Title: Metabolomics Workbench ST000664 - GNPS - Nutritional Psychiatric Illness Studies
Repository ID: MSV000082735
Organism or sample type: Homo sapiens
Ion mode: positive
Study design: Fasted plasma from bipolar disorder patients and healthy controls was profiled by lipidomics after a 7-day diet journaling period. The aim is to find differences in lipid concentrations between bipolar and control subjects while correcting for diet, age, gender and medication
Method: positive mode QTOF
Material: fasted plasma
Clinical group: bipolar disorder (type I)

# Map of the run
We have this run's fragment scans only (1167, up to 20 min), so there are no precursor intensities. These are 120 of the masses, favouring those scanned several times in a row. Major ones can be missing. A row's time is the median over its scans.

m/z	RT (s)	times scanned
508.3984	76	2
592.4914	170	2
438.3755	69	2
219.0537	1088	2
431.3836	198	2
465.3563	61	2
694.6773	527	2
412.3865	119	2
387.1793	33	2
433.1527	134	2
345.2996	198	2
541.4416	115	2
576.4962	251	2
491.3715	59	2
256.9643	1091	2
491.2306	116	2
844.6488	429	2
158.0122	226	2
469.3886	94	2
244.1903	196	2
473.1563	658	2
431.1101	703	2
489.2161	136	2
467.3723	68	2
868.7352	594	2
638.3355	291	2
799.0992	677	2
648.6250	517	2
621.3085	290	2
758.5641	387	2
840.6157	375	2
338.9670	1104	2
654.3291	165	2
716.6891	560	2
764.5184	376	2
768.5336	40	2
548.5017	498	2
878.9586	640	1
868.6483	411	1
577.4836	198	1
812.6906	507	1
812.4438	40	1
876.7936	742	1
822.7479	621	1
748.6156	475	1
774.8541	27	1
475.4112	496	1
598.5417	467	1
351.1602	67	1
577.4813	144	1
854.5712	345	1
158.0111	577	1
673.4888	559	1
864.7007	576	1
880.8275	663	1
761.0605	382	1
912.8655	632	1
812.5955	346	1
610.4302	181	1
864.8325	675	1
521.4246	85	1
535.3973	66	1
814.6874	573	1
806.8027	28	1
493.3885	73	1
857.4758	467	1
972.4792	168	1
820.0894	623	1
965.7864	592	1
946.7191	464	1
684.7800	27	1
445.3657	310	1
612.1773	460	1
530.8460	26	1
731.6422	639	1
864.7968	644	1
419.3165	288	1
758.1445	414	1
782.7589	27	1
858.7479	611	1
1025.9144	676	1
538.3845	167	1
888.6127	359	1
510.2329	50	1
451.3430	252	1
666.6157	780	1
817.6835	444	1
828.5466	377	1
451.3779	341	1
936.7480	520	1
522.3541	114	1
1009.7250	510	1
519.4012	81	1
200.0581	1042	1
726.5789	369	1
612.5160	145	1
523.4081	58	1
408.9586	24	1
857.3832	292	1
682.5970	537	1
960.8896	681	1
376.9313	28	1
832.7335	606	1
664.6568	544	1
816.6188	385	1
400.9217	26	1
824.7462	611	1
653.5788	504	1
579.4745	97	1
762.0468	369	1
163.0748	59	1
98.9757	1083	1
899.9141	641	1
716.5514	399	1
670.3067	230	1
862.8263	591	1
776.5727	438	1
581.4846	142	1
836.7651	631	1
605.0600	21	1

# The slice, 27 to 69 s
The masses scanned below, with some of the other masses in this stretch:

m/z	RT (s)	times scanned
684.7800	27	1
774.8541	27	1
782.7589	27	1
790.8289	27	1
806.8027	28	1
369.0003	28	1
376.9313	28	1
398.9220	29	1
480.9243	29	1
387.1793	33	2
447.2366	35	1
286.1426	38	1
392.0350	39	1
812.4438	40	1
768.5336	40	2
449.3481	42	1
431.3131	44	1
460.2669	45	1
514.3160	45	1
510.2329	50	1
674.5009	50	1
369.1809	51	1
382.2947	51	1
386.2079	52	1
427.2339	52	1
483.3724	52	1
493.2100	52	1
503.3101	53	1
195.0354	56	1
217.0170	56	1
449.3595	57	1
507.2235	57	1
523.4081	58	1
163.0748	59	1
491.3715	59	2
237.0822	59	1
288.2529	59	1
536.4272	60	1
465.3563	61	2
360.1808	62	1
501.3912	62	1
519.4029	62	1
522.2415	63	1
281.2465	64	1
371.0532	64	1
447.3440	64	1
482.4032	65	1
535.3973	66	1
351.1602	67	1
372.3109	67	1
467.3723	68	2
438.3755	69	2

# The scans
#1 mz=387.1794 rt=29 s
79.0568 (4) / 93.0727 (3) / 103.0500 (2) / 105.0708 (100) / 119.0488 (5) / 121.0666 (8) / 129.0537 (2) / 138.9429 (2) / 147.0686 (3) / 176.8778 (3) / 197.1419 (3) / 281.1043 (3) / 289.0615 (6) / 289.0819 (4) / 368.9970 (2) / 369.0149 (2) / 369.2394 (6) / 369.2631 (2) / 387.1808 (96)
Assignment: Likely formula C22H26O6 ([M+H]+, ion C22H27O6+). A better scan would help confirm this. Estimated probability 0.76.
Candidates for C22H26O6 [M+H]+, with the chance of each:
Cc1ccc(C2OC3COC(c4ccc(C)cc4)OC3C(C(O)CO)O2)cc1, p=42%
Cc1ccccc1C1OC2COC(c3ccccc3C)OC2C(C(O)CO)O1, p=6%
Cc1ccc(C2OCC(C3OC(c4ccc(C)cc4)OC3C(O)CO)O2)cc1, p=3%
Cc1ccc(C2OCC(C(O)C(O)C3COC(c4ccc(C)cc4)O3)O2)cc1, p=3%
not listed, p=46%

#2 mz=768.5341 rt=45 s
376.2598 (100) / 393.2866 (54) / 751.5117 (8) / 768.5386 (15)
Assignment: Best ion formula, uncertain: C42H70N7O6+. This ion alone may not settle the call. Estimated probability 0.62.

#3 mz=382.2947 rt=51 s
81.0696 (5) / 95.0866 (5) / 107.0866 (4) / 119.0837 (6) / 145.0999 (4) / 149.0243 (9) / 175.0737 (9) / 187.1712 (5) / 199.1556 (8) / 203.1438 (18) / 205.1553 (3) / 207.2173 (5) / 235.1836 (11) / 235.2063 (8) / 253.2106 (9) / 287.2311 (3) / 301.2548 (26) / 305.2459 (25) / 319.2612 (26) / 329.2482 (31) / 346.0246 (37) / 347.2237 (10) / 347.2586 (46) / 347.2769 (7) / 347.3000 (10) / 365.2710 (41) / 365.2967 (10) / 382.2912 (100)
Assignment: Mass differences fit NH3 to 365.2710, H2O + NH3 to 347.2586. Fragments with one fitting formula: 107.0866 C8H11+, 95.0866 C7H11+.

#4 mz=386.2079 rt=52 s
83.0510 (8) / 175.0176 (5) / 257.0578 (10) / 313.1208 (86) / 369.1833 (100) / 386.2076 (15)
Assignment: Mass differences fit NH3 to 369.1833. Best ion formula, uncertain: C19H33NO5P+. Estimated probability 0.57.

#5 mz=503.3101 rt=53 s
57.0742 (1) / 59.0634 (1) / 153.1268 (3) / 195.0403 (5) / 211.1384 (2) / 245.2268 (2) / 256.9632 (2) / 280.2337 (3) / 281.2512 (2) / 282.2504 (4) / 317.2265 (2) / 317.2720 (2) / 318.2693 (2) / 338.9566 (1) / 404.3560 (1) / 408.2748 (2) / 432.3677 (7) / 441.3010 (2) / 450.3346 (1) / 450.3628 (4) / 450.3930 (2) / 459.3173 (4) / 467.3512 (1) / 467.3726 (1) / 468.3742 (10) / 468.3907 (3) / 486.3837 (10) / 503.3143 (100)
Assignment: Best ion formula, uncertain: C28H48KO5+. This ion alone may not settle the call.

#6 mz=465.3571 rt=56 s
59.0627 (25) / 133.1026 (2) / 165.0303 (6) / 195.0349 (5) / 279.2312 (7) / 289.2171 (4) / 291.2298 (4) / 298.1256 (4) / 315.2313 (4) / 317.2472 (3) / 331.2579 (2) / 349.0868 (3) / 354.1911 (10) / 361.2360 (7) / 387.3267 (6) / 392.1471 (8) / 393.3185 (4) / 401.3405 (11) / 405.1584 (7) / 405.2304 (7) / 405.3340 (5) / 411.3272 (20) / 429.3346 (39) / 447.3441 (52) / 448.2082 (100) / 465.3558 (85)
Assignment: Mass differences fit 3 H2O to 411.3272. Best ion formula, uncertain: C28H49O5+. A better scan would help confirm this.

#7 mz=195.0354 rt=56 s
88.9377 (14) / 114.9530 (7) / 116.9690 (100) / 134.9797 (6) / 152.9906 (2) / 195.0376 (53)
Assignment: Likely inorganic or metal-containing ion. Estimated probability 0.80.

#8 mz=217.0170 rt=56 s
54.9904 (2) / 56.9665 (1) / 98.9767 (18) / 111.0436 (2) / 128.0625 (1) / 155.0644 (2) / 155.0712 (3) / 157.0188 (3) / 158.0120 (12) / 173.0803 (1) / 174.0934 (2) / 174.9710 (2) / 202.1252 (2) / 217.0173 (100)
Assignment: Likely iron adduct ion: FeC10H11NO+. Estimated probability 0.55.

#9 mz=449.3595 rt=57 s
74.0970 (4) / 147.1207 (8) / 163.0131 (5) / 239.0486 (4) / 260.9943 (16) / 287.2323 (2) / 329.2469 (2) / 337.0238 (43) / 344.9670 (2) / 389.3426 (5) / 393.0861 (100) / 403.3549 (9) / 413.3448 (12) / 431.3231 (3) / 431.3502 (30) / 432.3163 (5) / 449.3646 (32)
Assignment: Mass differences fit H2O to 431.3502. Best ion formula, uncertain: C28H49O4+. This ion alone may not settle the call.

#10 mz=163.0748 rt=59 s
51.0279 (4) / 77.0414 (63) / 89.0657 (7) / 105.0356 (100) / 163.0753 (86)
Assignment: Best ion formula, uncertain: C10H11O2+. This spectrum alone may not be enough to confirm it. Much of the strong signal is not assigned to this ion.

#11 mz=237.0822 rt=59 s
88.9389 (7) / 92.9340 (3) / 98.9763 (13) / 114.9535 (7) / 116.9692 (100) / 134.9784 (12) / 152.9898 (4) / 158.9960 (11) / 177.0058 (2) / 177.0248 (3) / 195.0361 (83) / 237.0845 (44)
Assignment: Likely inorganic or metal-containing ion. Estimated probability 0.93.

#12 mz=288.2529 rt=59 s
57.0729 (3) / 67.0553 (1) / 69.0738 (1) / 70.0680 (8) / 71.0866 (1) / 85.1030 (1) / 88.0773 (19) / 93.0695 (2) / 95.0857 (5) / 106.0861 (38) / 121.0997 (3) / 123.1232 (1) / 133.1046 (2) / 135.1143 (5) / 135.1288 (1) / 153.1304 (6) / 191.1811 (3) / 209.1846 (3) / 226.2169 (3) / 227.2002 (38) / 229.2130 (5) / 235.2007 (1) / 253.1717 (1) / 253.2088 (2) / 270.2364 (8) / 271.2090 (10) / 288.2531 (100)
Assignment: Tentatively Lauryl diethanolamide, CCCCCCCCCCCC(=O)N(CCO)CCO or a related isomer (C16H33NO3, [M+H]+). A better scan would help confirm this. Estimated probability 0.54.

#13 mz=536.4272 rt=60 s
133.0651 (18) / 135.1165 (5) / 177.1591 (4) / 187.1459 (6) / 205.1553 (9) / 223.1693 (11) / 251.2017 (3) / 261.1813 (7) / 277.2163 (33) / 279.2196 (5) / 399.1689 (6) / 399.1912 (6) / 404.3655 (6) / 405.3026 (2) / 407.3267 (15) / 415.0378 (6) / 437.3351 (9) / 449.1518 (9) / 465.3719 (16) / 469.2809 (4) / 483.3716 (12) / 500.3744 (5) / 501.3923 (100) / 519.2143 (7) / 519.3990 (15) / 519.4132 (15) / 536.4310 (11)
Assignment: Mass differences fit H2O + NH3 to 501.3923. Best ion formula, uncertain: C32H58NO5+. Estimated probability 0.76.

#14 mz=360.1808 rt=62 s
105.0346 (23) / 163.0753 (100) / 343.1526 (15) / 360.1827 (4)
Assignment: Tentatively Di(propylene glycol) dibenzoate, CC(COCC(C)OC(=O)c1ccccc1)OC(=O)c1ccccc1 or a related isomer (C20H22O5, [M+NH4]+). Estimated probability 0.58.
Candidates for C20H22O5 [M+NH4]+, with the chance of each:
Di(propylene glycol) dibenzoate, CC(COCC(C)OC(=O)c1ccccc1)OC(=O)c1ccccc1, p=40%
3-(3-benzoyloxypropoxy)propyl benzoate, O=C(OCCCOCCCOC(=O)c1ccccc1)c1ccccc1, p=8%
2-(2-benzoyloxypropoxy)propyl benzoate, CC(COC(=O)c1ccccc1)OCC(C)OC(=O)c1ccccc1, p=4%
2-(1-benzoyloxypropan-2-yloxy)propyl benzoate, CC(COC(=O)c1ccccc1)OC(C)COC(=O)c1ccccc1, p=3%
not listed, p=45%

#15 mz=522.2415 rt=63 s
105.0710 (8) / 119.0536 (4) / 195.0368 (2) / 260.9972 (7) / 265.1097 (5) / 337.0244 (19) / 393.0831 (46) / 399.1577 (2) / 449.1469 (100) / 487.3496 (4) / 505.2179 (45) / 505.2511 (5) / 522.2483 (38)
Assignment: Mass differences fit NH3 to 505.2179. Fragments with one fitting formula: 105.0710 C8H9+.

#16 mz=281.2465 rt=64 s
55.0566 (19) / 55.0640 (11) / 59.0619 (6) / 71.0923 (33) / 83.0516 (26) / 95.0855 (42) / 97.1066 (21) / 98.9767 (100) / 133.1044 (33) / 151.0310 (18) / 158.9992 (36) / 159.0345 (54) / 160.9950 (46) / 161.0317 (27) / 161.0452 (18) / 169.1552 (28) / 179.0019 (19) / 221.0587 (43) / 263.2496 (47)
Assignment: Ion formula C18H33O2+; adduct and structure open. A better scan would help confirm this.

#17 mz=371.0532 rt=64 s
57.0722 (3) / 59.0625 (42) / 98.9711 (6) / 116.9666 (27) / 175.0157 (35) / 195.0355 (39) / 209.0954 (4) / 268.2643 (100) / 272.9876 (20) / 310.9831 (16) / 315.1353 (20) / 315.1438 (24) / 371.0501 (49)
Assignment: Likely metal adduct ion. A better scan would help confirm this. Estimated probability 0.68.

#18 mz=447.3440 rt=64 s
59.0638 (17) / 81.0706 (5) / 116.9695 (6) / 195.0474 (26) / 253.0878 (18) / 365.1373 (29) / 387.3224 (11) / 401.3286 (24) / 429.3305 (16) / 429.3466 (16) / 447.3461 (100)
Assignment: Best ion formula, uncertain: C28H47O4+. This ion alone may not settle the call.

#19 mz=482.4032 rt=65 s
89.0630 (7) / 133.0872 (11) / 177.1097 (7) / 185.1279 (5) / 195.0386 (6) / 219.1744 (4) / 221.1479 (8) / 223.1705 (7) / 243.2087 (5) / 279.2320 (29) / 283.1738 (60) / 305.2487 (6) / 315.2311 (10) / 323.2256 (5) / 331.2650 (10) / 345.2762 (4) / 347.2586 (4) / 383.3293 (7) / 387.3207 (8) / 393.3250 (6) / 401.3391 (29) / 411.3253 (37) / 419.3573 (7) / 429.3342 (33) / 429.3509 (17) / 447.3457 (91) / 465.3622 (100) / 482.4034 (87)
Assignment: Best ion formula, uncertain: C25H56NO7+. A better scan would help confirm this.

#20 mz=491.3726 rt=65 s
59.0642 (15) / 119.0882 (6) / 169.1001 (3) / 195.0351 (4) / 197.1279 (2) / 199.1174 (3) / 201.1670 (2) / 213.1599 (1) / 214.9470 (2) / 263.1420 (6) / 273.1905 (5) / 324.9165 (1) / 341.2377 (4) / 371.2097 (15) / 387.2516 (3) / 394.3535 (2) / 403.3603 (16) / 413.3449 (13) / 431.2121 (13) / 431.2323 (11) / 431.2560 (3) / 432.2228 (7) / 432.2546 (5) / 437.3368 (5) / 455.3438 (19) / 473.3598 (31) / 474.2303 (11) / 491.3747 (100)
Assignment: Best ion formula, uncertain: C30H51O5+. A better scan would help confirm this.

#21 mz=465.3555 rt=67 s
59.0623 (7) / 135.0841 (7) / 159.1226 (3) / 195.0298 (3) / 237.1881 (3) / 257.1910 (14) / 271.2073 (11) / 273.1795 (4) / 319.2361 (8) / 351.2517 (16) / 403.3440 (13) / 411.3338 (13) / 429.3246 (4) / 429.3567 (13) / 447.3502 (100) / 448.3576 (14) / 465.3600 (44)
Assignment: Mass differences fit H2O to 447.3502. Best ion formula, uncertain: C28H49O5+. Estimated probability 0.52.
Candidates for C28H48O5 [M+H]+, with the chance of each:
CCCCOC(=O)CCC(C)C1CCC2C3C(O)CC4CC(O)CCC4(C)C3CC(O)C12C, p=12%
CCOC(=O)CCC(C)C1CCC2C3C(O)C(CC)C4CC(O)CCC4(C)C3CC(O)C12C, p=5%
CCCCCCCCCCCCCCC1C(=O)OC2OC3(C)CCC4C(C)CCC1C24OO3, p=4%
not listed, p=79%

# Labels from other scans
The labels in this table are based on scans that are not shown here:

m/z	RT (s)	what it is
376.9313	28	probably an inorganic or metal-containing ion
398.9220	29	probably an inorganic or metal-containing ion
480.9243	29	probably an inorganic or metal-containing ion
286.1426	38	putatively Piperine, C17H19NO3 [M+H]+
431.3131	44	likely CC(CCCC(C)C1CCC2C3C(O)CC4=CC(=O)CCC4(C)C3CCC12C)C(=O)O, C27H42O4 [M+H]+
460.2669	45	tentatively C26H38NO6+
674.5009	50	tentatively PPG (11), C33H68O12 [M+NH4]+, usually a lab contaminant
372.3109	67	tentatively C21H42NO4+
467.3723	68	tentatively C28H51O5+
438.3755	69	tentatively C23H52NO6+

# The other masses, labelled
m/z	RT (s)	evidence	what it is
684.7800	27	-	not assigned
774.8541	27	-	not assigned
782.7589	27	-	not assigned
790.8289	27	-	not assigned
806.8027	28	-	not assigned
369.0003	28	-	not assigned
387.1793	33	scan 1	probably C22H26O6 [M+H]+
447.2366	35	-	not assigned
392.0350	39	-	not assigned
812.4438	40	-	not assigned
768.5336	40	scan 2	tentatively C42H70N7O6+
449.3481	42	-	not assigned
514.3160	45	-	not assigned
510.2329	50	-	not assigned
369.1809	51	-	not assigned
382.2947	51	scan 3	not assigned
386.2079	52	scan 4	tentatively C19H33NO5P+
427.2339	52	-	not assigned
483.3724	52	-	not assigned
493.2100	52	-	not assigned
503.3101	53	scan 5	tentatively C28H48KO5+
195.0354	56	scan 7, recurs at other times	probably an inorganic or metal-containing ion (perhaps background, or a peak's tail)
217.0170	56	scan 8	probably an iron adduct ion
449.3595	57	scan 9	tentatively C28H49O4+
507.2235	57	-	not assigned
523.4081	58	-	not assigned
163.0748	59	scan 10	tentatively C10H11O2+ (the spectrum may be mixed)
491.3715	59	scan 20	tentatively C30H51O5+
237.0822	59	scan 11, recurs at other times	probably an inorganic or metal-containing ion (perhaps background, or a peak's tail)
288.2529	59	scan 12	tentatively Lauryl diethanolamide or an isomer, C16H33NO3 [M+H]+, usually a lab contaminant
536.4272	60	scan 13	tentatively C32H58NO5+
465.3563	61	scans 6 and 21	tentatively C28H49O5+
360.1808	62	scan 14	tentatively Di(propylene glycol) dibenzoate or an isomer, C20H22O5 [M+NH4]+, usually a lab contaminant
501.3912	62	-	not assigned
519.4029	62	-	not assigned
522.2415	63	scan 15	not assigned
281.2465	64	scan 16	probably C18H33O2+
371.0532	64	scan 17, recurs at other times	probably a metal adduct ion (perhaps background, or a peak's tail)
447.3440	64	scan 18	tentatively C28H47O4+
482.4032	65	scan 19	tentatively C25H56NO7+
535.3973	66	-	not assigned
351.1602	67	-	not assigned